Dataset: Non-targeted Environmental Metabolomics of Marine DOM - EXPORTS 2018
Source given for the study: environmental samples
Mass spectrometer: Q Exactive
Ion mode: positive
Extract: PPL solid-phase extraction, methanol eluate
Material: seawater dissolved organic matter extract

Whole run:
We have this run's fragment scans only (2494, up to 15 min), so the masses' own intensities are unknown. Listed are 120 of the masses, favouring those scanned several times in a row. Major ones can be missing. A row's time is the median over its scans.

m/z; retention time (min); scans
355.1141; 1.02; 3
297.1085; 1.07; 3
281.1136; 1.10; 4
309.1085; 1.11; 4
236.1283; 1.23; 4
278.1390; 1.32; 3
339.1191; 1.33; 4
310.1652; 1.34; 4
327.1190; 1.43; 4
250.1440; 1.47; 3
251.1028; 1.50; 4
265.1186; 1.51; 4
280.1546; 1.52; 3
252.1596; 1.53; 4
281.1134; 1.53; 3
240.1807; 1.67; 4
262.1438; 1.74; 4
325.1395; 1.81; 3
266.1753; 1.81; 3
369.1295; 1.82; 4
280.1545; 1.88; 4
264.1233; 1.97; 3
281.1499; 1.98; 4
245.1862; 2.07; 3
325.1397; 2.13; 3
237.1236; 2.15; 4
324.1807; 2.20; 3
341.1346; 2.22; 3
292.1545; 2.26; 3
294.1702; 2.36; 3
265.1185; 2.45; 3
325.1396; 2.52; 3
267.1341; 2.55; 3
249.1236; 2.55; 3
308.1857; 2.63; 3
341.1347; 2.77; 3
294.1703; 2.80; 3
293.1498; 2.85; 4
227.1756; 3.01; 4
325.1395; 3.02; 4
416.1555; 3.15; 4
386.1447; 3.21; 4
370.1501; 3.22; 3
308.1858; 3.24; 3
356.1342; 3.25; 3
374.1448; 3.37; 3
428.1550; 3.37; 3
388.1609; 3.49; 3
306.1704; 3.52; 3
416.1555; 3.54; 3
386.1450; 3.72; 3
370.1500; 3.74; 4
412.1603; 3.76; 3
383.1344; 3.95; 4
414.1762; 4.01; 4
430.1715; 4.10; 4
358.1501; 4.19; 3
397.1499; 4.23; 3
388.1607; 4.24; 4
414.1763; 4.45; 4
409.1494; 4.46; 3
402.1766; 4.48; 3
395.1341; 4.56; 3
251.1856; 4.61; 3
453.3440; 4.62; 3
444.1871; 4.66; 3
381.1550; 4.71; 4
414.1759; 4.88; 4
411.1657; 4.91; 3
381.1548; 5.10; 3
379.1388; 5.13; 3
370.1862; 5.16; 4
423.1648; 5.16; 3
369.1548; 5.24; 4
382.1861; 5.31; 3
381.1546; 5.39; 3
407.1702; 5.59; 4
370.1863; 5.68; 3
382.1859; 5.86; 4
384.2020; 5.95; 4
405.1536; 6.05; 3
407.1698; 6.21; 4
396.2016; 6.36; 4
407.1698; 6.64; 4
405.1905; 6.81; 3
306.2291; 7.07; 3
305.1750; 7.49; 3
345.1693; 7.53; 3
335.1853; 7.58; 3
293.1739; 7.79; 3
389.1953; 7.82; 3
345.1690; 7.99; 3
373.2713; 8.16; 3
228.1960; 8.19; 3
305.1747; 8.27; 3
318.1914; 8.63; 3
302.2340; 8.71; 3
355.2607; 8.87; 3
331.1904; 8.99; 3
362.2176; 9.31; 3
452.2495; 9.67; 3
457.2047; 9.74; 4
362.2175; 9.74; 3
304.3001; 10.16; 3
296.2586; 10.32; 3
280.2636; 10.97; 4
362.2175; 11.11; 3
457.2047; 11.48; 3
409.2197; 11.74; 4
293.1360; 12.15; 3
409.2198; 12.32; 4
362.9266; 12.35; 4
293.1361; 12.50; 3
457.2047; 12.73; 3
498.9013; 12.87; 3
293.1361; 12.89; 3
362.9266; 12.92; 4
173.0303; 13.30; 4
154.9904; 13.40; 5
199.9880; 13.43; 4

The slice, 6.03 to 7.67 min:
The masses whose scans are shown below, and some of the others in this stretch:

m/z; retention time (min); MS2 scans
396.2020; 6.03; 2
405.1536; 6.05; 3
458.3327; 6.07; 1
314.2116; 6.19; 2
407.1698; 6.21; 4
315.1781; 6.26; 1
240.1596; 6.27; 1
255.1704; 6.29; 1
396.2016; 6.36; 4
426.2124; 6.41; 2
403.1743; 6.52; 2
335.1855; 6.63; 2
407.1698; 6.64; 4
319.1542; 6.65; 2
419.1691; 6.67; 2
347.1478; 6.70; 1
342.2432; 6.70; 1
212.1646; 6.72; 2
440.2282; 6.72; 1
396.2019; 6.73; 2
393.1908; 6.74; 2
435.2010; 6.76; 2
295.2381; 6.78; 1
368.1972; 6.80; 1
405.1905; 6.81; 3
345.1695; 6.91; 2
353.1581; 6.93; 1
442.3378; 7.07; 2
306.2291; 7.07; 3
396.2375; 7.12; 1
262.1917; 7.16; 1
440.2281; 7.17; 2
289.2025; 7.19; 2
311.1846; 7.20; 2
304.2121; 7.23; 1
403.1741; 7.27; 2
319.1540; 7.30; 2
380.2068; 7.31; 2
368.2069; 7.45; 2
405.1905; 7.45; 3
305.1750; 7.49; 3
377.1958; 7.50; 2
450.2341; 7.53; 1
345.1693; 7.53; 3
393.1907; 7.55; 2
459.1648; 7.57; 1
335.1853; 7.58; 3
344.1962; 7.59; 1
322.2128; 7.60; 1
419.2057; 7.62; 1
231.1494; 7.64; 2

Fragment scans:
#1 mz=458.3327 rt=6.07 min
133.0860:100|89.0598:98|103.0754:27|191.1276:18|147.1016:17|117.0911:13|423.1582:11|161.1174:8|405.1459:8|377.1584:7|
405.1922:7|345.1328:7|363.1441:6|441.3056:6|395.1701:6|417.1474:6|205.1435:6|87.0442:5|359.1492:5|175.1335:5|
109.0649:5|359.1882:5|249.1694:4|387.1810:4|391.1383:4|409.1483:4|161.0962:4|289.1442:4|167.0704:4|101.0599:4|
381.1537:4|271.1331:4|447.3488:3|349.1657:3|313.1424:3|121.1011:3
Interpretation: Likely formula C21H44O9 ([M+NH4]+, ion C21H48NO9+). (p = 0.89). Likely class: Organooxygen compounds.
Peak formulas, by exact mass: 87.0442 C4H7O2+; 89.0598 C4H9O2+; 103.0754 C5H11O2+; 109.0649 C7H9O+; 117.0911 C6H13O2+; 133.0860 C6H13O3+; 147.1016 C7H15O3+; 161.1174 C8H17O3+; 175.1335 C9H19O3+; 191.1276 C9H19O4+; 205.1435 C10H21O4+; 249.1694 C12H25O5+; 441.3056 C21H45O9+ loss of NH3
Structure candidates for C21H44O9 [M+NH4]+, most likely first: CC(CO)OCC(C)OCC(C)OCC(C)OCC(C)OCCOCCOCCO (in silico): 0.09; CC(O)COC(C)COC(C)COC(C)COC(C)COCCOCCOCCO (in silico): 0.04; not listed: 0.87

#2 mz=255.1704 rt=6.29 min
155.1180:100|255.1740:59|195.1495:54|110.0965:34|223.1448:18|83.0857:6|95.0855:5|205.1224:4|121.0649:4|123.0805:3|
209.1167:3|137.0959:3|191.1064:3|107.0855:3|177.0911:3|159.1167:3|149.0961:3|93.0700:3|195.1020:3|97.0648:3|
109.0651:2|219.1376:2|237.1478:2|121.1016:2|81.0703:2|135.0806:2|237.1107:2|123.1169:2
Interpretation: Neutral losses: CH4O to 223.1448, C2H4O2 to 195.1495. Candidate ion formulas, none certain: C13H23N2O3+, score 0.74. Under C13H23N2O3+: peaks explained: 223.1448 C12H19N2O2+, 195.1495 C11H19N2O+, 155.1180 C8H15N2O+, 110.0965 C7H12N+, 95.0855 C7H11+, 83.0857 C6H11+. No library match.

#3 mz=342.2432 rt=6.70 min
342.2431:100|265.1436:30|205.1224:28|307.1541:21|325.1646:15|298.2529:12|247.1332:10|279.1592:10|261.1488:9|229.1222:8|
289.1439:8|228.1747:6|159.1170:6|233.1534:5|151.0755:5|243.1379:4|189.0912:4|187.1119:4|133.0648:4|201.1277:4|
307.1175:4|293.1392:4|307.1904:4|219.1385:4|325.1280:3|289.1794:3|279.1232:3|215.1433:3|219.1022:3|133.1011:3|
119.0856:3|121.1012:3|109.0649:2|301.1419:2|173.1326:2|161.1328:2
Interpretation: Likely formula C22H31NO2 ([M+H]+, ion C22H32NO2+).

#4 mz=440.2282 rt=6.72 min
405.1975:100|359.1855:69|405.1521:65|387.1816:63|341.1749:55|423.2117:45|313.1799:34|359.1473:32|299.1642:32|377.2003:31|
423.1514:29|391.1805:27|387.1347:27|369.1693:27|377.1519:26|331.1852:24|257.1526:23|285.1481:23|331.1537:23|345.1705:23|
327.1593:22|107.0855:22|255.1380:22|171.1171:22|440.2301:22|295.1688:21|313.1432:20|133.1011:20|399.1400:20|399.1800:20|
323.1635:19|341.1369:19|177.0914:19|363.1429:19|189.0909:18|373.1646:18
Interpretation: Likely formula C22H30O8 ([M+NH4]+, ion C22H34NO8+). A better scan would help confirm this. (p = 0.73).
Peak formulas, by exact mass: 107.0855 C8H11+; 133.1011 C10H13+; 171.1171 C13H15+; 177.0914 C11H13O2+; 189.0909 C12H13O2+; 295.1688 C20H23O2+; 299.1642 C19H23O3+; 313.1432 C19H21O4+; 313.1799 C20H25O3+; 327.1593 C20H23O4+; 331.1537 C19H23O5+; 341.1749 C21H25O4+; 345.1705 C20H25O5+; 359.1855 C21H27O5+; 369.1693 C22H25O5+; 373.1646 C21H25O6+; 387.1816 C22H27O6+ loss of 2 H2O + NH3; 440.2301 C22H34NO8+ (precursor)
Structure candidates for C22H30O8 [M+NH4]+, most likely first: Xerophilusin G, C=C1C(=O)C23C(O)C1CCC2C12COC3(O)C(O)C1C(C)(COC(C)=O)CCC2O: 0.28; Adenolin B, C=C1C(=O)C23CC1CC(O)C2C12COC3(O)C(O)C1C(C)(COC(C)=O)CCC2O: 0.11; C=C1C(=O)C23C(O)C1CCC2C12CCC(O)C(C)(COC(C)=O)C1C(O)C3(O)OC2: 0.05; not listed: 0.56

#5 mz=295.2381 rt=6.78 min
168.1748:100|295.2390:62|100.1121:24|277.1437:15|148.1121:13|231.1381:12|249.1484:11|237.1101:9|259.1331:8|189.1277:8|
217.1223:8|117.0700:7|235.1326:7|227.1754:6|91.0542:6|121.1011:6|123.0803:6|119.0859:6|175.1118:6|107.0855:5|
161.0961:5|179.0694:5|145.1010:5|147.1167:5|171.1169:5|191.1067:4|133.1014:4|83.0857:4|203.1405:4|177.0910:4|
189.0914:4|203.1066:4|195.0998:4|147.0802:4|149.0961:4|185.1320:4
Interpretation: Composition C17H31N2O2+; not identified further. A better scan would help confirm this. (p = 0.95).
Peak formulas, by exact mass: 83.0857 C6H11+; 91.0542 C7H7+; 100.1121 C6H14N+ loss of C11H17NO2; 107.0855 C8H11+ loss of C9H20N2O2; 117.0700 C9H9+; 119.0859 C9H11+ loss of C8H20N2O2; 121.1011 C9H13+ loss of C8H18N2O2; 133.1014 C10H13+ loss of C7H18N2O2; 145.1010 C11H13+; 147.1167 C11H15+ loss of C6H16N2O2; 148.1121 C10H14N+ loss of C7H17NO2; 161.0961 C11H13O+; 168.1748 C11H22N+ loss of C6H9NO2; 227.1754 C12H23N2O2+ loss of C5H8; 295.2390 C17H31N2O2+ (precursor)

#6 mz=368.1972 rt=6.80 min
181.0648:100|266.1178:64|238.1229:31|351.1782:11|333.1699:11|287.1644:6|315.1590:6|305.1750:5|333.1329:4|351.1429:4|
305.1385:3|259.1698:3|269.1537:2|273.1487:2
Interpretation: Best ion formula, uncertain: C21H26N3O3+. (p = 0.80).
Peak formulas, by exact mass: 181.0648 C13H9O+ loss of C8H17N3O2; 238.1229 C16H16NO+ loss of C5H10N2O2; 266.1178 C17H16NO2+ loss of C4H10N2O; 287.1644 C18H23O3+ loss of C3H3N3

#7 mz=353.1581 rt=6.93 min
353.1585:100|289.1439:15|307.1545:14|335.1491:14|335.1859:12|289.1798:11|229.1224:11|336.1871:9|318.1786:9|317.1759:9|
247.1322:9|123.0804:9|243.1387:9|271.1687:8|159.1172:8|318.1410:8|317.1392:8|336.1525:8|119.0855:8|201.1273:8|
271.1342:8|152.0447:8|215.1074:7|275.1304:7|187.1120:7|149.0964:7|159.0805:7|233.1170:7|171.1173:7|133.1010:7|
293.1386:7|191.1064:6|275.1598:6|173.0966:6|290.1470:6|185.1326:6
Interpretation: Likely formula C18H24O7 ([M+H]+, ion C18H25O7+). (p = 0.84).
Peak formulas, by exact mass: 119.0855 C9H11+; 133.1010 C10H13+; 149.0964 C10H13O+; 159.0805 C11H11O+ loss of C7H14O6; 159.1172 C12H15+ loss of C6H10O7; 171.1173 C13H15+ loss of C5H10O7; 173.0966 C12H13O+ loss of C6H12O6; 185.1326 C14H17+ loss of C4H8O7; 187.1120 C13H15O+ loss of C5H10O6; 191.1064 C12H15O2+ loss of C6H10O5; 201.1273 C14H17O+ loss of C4H8O6; 215.1074 C14H15O2+ loss of C4H10O5; 229.1224 C15H17O2+ loss of C3H8O5; 233.1170 C14H17O3+ loss of C4H8O4; 243.1387 C16H19O2+ loss of C2H6O5; 247.1322 C15H19O3+ loss of C3H6O4; 289.1439 C17H21O4+ loss of CH2O2 + H2O; 293.1386 C16H21O5+ loss of C2H4O2; 307.1545 C17H23O5+ loss of CH2O2; 317.1392 C18H21O5+ loss of 2 H2O; 335.1491 C18H23O6+ loss of H2O; 353.1585 C18H25O7+ (precursor)

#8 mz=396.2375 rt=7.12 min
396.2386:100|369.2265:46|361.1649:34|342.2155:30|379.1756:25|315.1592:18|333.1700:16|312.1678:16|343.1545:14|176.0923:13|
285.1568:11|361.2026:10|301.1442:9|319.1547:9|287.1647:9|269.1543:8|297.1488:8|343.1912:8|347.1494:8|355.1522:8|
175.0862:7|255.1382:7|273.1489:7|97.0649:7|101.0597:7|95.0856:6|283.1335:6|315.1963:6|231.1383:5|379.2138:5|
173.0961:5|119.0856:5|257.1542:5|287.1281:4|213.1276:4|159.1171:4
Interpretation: Best ion formula, uncertain: C21H34NO6+. A better scan would help confirm this. (p = 0.62).
Peak formulas, by exact mass: 95.0856 C7H11+; 97.0649 C6H9O+; 101.0597 C5H9O2+; 119.0856 C9H11+; 159.1171 C12H15+; 173.0961 C12H13O+; 176.0923 C7H14NO4+; 213.1276 C15H17O+; 231.1383 C15H19O2+ loss of C6H15NO4; 269.1543 C18H21O2+; 283.1335 C18H19O3+; 285.1568 C14H23NO5+•; 287.1647 C18H23O3+; 297.1488 C19H21O3+; 301.1442 C18H21O4+; 315.1592 C19H23O4+; 315.1963 C20H27O3+; 319.1547 C18H23O5+; 333.1700 C19H25O5+; 343.1912 C21H27O4+ loss of 2 H2O + NH3; 369.2265 C20H33O6+ loss of HCN; 396.2386 C21H34NO6+ (precursor)

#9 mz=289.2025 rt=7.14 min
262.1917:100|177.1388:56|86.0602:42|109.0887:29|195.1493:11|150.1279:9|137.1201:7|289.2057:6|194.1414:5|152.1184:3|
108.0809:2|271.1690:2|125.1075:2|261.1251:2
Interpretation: Neutral losses: HCN to 262.1917. Low-mass fragments fit 150.1279 C10H16N+, 86.0602 C4H8NO+. Candidate ion formulas, none certain: C16H25N4O+, score 0.43. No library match.

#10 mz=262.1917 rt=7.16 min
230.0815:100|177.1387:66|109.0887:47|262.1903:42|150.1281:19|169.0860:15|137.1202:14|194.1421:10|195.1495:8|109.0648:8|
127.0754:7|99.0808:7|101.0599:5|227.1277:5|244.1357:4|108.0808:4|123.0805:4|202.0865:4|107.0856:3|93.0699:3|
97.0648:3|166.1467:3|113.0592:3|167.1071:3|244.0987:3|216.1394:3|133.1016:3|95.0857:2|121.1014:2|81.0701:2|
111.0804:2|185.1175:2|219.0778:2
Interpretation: Low-mass fragments fit 150.1281 C10H16N+, 109.0648 C7H9O+, 99.0808 C6H11O+. No confident formula. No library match.

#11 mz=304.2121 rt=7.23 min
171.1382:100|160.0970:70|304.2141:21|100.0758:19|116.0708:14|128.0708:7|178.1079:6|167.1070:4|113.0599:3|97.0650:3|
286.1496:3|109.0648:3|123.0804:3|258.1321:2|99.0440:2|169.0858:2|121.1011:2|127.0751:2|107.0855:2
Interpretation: Likely formula C15H29NO5 ([M+H]+, ion C15H30NO5+). (p = 0.87).
Peak formulas, by exact mass: 100.0758 C5H10NO+; 116.0708 C5H10NO2+ loss of C10H20O3; 128.0708 C6H10NO2+ loss of C9H20O3; 160.0970 C7H14NO3+ loss of C8H16O2; 167.1070 C10H15O2+; 171.1382 C10H19O2+ loss of C5H11NO3; 178.1079 C7H16NO4+ loss of C8H14O; 304.2141 C15H30NO5+ (precursor)

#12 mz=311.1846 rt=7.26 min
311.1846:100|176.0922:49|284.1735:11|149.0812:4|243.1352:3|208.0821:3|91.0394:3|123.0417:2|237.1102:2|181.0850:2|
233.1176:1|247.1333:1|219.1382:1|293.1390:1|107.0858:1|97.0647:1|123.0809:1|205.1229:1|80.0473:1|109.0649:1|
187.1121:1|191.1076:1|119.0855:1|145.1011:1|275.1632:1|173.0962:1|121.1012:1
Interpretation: Neutral losses: HCN to 284.1735. Low-mass fragments fit 149.0812 C6H13O4+, 91.0394 C3H7O3+. No confident formula. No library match.

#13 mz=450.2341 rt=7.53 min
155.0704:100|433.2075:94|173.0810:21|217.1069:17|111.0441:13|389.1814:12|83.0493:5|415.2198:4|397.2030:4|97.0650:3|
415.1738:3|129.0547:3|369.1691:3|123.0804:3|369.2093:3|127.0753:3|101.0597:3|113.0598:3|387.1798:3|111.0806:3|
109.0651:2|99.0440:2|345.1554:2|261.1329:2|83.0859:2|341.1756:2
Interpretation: Tentatively 1,4,7,14,17,20-hexaoxacyclohexacosane-8,13,21,26-tetrone, O=C1CCCCC(=O)OCCOCCOC(=O)CCCCC(=O)OCCOCCO1 or a related isomer (C20H32O10, [M+NH4]+). (p = 0.51). Likely class: Carboxylic acids and derivatives.
Peak formulas, by exact mass: 83.0493 C5H7O+; 111.0441 C6H7O2+; 155.0704 C8H11O3+; 173.0810 C8H13O4+; 217.1069 C10H17O5+; 389.1814 C18H29O9+ loss of C2H7NO; 433.2075 C20H33O10+ loss of NH3
Structure candidates for C20H32O10 [M+NH4]+, most likely first: 1,4,7,14,17,20-hexaoxacyclohexacosane-8,13,21,26-tetrone, O=C1CCCCC(=O)OCCOCCOC(=O)CCCCC(=O)OCCOCCO1: 0.33; not listed: 0.67

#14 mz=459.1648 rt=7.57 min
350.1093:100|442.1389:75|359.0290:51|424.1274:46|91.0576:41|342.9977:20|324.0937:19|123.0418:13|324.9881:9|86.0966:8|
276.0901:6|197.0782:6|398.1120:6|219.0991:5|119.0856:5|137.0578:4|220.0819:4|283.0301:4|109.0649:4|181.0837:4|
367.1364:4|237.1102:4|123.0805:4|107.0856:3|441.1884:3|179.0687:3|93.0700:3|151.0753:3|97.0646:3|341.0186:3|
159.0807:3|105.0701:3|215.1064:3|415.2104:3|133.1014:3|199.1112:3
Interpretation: Neutral losses: NH3 to 442.1389, H2O + NH3 to 424.1274. Low-mass fragments fit 119.0856 C9H11+, 86.0966 C5H12N+. No confident formula. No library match.

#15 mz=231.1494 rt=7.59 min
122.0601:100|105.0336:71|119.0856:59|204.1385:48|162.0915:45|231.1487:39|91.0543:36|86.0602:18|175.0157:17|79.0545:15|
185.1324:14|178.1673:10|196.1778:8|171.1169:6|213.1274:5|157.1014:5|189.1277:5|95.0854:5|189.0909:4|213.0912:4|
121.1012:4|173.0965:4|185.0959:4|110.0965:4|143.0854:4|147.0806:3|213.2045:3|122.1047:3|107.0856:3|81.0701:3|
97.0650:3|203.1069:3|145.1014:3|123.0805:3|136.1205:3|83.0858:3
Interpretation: Likely formula C14H18N2O ([M+H]+, ion C14H19N2O+). (p = 0.84).
Peak formulas, by exact mass: 79.0545 C6H7+ loss of C8H12N2O; 86.0602 C4H8NO+ loss of C10H11N; 91.0543 C7H7+ loss of C7H12N2O; 95.0854 C7H11+ loss of C7H8N2O; 105.0336 C7H5O+ loss of C7H14N2; 119.0856 C9H11+ loss of C5H8N2O; 122.0601 C7H8NO+ loss of C7H11N; 157.1014 C12H13+ loss of C2H6N2O; 162.0915 C10H12NO+ loss of C4H7N; 171.1169 C13H15+ loss of CH4N2O; 189.1277 C13H17O+ loss of CH2N2; 204.1385 C13H18NO+ loss of HCN; 231.1487 C14H19N2O+ (precursor)

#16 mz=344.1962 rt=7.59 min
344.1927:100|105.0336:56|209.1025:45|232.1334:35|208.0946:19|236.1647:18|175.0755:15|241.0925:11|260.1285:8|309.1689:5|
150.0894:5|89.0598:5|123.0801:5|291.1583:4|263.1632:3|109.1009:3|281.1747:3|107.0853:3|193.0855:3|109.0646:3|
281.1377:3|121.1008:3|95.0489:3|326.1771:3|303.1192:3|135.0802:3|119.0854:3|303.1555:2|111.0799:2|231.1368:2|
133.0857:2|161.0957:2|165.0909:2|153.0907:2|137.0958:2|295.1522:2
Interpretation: Low-mass fragments fit 109.1009 C8H13+, 107.0853 C8H11+, 89.0598 C4H9O2+. No confident formula. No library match.

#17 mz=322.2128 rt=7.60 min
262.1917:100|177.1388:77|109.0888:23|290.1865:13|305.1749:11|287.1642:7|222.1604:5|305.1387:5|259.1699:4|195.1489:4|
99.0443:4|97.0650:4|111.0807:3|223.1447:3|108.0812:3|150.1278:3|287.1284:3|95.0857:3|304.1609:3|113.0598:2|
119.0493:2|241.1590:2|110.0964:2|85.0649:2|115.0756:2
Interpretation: Best ion formula, uncertain: C17H28N3O3+. (p = 0.71).
Peak formulas, by exact mass: 177.1388 C11H17N2+ loss of C6H11NO3; 195.1489 C11H19N2O+ loss of C6H9NO2; 222.1604 C12H20N3O+ loss of C5H8O2; 262.1917 C15H24N3O+ loss of C2H4O2; 290.1865 C16H24N3O2+ loss of CH4O

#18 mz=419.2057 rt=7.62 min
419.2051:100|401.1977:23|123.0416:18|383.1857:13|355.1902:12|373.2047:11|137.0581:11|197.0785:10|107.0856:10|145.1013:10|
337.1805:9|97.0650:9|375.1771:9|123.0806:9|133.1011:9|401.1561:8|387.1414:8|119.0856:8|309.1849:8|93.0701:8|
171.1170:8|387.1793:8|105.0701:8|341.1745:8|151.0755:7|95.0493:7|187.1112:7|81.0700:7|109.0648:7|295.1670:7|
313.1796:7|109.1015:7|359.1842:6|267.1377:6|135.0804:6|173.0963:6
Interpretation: Best ion formula, uncertain: C23H31O7+. (p = 0.54).
Peak formulas, by exact mass: 81.0700 C6H9+; 93.0701 C7H9+; 95.0493 C6H7O+; 97.0650 C6H9O+; 105.0701 C8H9+; 107.0856 C8H11+; 109.0648 C7H9O+; 109.1015 C8H13+; 119.0856 C9H11+; 133.1011 C10H13+; 135.0804 C9H11O+; 145.1013 C11H13+; 151.0755 C9H11O2+; 171.1170 C13H15+; 173.0963 C12H13O+; 187.1112 C13H15O+; 267.1377 C18H19O2+ loss of C5H12O5; 309.1849 C21H25O2+ loss of C2H6O5; 313.1796 C20H25O3+ loss of C3H6O4; 337.1805 C22H25O3+; 341.1745 C21H25O4+ loss of C2H6O3; 355.1902 C22H27O4+ loss of CH2O2 + H2O; 383.1857 C23H27O5+ loss of 2 H2O; 419.2051 C23H31O7+ (precursor)

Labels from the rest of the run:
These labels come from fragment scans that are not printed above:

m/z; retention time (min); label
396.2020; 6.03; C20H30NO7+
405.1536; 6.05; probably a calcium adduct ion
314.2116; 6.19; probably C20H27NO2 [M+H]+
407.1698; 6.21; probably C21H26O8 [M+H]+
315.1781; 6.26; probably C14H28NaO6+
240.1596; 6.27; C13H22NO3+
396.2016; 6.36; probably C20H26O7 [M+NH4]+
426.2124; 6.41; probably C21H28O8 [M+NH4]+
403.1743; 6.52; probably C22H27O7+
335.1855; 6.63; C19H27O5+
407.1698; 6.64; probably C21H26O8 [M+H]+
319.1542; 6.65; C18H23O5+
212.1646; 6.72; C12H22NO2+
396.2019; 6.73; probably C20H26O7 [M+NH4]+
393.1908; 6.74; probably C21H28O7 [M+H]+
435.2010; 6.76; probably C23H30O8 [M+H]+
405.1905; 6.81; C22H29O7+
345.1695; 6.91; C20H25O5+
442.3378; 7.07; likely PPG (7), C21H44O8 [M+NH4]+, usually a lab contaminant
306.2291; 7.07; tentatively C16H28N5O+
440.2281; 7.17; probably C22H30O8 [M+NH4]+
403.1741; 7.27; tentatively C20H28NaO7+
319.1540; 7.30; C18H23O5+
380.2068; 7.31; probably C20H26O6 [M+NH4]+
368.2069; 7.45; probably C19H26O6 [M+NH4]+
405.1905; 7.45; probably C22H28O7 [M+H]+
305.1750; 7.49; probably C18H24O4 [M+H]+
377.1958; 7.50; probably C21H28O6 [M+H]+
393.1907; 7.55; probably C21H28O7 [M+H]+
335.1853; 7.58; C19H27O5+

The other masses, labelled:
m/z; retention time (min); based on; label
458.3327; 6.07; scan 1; probably C21H44O9 [M+NH4]+
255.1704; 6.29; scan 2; unknown
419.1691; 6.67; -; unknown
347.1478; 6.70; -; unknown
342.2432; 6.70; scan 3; probably C22H31NO2 [M+H]+
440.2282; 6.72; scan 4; probably C22H30O8 [M+NH4]+
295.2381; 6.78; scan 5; probably C17H31N2O2+
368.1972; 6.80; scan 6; tentatively C21H26N3O3+
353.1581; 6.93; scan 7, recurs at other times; probably C18H24O7 [M+H]+ (perhaps background, or a peak's tail)
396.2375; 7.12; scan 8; tentatively C21H34NO6+
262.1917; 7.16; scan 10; unknown
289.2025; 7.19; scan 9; unknown
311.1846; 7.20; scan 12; unknown
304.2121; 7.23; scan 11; probably C15H29NO5 [M+H]+
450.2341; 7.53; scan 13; tentatively 1,4,7,14,17,20-hexaoxacyclohexacosane-8,13,21,26-tetrone or an isomer, C20H32O10 [M+NH4]+, usually a lab contaminant
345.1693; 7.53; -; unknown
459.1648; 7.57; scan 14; unknown
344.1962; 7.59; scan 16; unknown
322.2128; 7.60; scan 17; tentatively C17H28N3O3+
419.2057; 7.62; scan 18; tentatively C23H31O7+
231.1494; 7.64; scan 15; probably C14H18N2O [M+H]+